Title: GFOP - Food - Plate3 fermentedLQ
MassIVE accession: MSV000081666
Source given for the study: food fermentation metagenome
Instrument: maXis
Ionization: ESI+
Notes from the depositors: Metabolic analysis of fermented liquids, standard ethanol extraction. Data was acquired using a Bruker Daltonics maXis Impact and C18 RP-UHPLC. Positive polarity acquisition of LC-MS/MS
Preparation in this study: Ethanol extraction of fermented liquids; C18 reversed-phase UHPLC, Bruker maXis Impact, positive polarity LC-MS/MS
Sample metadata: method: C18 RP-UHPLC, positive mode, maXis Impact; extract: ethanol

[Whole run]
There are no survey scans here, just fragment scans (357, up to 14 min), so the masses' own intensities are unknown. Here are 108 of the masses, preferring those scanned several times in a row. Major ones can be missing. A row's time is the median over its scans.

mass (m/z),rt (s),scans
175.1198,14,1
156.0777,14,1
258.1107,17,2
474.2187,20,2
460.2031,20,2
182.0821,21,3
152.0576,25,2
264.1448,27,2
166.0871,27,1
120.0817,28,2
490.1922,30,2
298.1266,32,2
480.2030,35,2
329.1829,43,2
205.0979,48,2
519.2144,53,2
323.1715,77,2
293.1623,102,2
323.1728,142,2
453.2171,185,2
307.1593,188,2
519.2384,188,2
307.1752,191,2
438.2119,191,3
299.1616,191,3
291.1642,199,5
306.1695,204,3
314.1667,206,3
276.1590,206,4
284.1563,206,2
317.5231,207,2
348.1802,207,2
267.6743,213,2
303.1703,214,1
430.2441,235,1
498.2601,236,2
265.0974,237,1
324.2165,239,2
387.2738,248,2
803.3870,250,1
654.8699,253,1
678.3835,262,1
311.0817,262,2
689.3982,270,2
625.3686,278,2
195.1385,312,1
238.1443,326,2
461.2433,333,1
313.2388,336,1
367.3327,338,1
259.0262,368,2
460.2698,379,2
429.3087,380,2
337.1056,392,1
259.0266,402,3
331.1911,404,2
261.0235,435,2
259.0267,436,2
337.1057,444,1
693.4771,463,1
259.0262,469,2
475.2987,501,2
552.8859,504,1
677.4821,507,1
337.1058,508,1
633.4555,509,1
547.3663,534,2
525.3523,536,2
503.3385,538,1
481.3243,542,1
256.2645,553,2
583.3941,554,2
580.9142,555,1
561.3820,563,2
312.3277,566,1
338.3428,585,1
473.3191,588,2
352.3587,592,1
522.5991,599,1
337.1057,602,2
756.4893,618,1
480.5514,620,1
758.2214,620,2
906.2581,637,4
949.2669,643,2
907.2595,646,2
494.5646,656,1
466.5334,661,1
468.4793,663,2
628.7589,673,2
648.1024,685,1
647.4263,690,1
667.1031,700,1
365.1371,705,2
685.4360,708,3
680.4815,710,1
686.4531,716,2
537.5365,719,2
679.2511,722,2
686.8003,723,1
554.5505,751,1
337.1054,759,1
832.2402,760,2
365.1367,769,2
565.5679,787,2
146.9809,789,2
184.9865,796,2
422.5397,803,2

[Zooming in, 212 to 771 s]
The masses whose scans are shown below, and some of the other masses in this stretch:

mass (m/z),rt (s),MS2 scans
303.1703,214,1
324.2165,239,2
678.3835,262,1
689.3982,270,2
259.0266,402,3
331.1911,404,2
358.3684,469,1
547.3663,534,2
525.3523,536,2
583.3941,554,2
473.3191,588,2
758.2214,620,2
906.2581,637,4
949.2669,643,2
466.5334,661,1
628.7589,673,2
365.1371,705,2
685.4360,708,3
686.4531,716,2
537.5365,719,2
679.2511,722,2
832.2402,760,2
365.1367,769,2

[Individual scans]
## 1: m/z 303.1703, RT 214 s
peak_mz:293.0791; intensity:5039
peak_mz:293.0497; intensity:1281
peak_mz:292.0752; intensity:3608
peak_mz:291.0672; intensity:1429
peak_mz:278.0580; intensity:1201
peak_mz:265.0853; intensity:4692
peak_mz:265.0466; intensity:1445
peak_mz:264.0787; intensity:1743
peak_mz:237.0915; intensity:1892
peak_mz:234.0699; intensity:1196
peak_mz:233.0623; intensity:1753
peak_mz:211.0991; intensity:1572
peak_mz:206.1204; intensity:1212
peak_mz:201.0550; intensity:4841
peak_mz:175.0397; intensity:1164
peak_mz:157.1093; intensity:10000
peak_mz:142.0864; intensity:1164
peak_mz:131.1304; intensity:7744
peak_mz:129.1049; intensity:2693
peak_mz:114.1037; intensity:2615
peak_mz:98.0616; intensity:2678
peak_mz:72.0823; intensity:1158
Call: Small ions: 131.1304 C5H15N4+, 98.0616 C5H8NO+, 72.0823 C4H10N+.

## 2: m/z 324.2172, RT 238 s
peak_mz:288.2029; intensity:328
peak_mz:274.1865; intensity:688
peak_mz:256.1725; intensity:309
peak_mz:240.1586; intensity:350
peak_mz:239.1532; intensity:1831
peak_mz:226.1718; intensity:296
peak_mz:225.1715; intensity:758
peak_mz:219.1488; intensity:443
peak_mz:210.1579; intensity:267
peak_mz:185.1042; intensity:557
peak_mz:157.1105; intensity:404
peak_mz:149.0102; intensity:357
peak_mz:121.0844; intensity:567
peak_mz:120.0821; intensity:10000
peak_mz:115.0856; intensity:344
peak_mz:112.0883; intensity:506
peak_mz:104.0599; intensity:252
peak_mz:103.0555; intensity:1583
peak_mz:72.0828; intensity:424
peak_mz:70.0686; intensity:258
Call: Candidate ion formulas, none certain: C18H30NO4+, score 0.52. Under C18H30NO4+: fragments: 120.0821 C8H10N+, 103.0555 C8H7+.

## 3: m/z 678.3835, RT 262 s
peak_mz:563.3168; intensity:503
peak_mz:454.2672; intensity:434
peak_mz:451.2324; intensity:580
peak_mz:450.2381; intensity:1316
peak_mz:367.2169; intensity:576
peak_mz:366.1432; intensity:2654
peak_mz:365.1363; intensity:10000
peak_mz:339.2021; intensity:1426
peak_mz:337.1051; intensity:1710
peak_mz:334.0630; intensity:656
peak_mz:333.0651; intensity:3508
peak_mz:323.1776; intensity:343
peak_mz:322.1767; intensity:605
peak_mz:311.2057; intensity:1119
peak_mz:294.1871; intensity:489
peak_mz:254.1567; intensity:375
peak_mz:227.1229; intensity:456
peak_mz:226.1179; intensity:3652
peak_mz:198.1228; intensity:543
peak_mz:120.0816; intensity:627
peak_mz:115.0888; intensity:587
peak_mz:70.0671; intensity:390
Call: Likely formula C32H51N7O9 ([M+H]+, ion C32H52N7O9+). Estimated probability 0.87. Likely class: Polypeptides. A better scan would help confirm this.
Peaks:
120.0816 C8H10N+
294.1871 C20H24NO+
311.2057 C10H27N6O5+
366.1432 C15H20N5O6+
450.2381 C21H32N5O6+
451.2324 C20H31N6O6+
Ranked candidates for C32H51N7O9 [M+H]+:
CCC(C)C(NC(=O)C(CCC(N)=O)NC(=O)C1CCCN1C(=O)C(NC(=O)C1CCC(=O)N1)C(C)CC)C(=O)N1CCCC1C(=O)O (in silico), p=8%
CCC(C)C(NC(=O)C(CCC(N)=O)NC(=O)C1CCCN1C(=O)C(CC(C)C)NC(=O)C1CCC(=O)N1)C(=O)N1CCCC1C(=O)O (in silico), p=3%
not listed, p=89%

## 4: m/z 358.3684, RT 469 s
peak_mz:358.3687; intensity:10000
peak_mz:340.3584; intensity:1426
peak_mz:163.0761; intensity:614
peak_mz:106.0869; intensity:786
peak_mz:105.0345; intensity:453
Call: The ion is C22H48NO2+. Estimated probability 1.00.
Peaks:
106.0869 C4H12NO2+
340.3584 C22H46NO+ (loss of H2O)
358.3687 C22H48NO2+ precursor
Ranked candidates for C22H44O2 [M+NH4]+:
behenic-acid, CCCCCCCCCCCCCCCCCCCCCC(=O)O, p=27%
not listed, p=73%

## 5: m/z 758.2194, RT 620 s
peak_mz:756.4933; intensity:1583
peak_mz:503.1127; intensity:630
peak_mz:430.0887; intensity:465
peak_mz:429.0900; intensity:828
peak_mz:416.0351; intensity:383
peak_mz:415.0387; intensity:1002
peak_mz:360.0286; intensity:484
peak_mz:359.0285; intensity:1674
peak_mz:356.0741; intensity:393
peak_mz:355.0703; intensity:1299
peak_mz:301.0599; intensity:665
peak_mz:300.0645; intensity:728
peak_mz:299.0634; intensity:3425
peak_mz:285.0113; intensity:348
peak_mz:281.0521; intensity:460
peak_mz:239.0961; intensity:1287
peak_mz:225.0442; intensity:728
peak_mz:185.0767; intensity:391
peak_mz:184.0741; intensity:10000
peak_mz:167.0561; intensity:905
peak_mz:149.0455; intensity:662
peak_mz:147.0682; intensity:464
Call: Likely siloxane background ion. Estimated probability 0.95.

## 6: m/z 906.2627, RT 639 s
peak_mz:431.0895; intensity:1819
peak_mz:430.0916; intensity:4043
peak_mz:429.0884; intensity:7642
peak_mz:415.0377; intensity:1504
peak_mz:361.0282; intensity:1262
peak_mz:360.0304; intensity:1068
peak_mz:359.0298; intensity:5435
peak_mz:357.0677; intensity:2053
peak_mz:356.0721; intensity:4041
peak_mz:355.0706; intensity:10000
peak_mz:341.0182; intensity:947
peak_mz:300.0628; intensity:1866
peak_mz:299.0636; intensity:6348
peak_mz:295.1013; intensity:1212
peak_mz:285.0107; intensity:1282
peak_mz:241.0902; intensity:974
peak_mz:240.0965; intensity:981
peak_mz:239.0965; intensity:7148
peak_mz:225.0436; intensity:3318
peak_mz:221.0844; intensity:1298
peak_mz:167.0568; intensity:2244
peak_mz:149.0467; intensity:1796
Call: Likely siloxane background ion. Estimated probability 0.95.

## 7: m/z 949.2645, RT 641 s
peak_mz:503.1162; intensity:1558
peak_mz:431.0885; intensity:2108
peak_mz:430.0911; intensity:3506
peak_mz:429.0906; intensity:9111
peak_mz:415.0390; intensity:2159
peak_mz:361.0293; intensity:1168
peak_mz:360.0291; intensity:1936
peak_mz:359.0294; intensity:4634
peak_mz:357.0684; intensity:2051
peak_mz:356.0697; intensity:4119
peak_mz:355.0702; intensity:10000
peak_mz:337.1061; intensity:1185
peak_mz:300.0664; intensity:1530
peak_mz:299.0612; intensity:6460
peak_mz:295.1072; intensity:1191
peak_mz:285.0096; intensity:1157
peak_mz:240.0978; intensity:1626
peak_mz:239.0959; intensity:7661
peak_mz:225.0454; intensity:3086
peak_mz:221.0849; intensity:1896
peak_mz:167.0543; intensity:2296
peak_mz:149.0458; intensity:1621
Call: Likely siloxane background ion. Estimated probability 0.95.

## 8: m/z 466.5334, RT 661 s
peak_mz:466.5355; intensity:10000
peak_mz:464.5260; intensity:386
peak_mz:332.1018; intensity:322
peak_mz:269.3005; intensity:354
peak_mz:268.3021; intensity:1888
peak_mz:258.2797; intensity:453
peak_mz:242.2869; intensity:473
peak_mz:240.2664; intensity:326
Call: Candidate ion formulas, none certain: C32H68N+, score 0.31.

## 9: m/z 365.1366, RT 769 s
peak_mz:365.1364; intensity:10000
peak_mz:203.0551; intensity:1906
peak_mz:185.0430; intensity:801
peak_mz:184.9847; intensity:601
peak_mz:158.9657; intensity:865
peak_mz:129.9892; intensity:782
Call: Best ion formula, uncertain: C20H22NaO5+. A better scan would help confirm this.

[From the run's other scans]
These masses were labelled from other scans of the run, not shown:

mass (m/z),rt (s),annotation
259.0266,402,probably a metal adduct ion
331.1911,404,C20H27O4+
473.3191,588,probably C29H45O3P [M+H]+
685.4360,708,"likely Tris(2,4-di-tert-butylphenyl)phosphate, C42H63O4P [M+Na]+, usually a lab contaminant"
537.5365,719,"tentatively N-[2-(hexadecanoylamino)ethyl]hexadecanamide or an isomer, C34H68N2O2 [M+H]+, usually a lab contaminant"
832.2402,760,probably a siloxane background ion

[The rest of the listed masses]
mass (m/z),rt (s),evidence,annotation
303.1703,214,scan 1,unknown
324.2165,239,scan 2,unknown
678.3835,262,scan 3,probably C32H51N7O9 [M+H]+
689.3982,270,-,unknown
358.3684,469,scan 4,C22H48NO2+
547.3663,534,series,"probably a PEG-type polymer or detergent, in a series 44.026 Da apart in neutral mass"
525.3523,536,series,"probably a PEG-type polymer or detergent, in a series 44.026 Da apart in neutral mass"
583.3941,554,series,"probably a PEG-type polymer or detergent, in a series 44.026 Da apart in neutral mass"
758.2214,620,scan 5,probably a siloxane background ion
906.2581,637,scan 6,probably a siloxane background ion
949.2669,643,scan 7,probably a siloxane background ion
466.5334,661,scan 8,unknown
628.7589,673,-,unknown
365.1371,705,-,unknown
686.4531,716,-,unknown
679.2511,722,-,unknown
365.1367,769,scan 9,tentatively C20H22NaO5+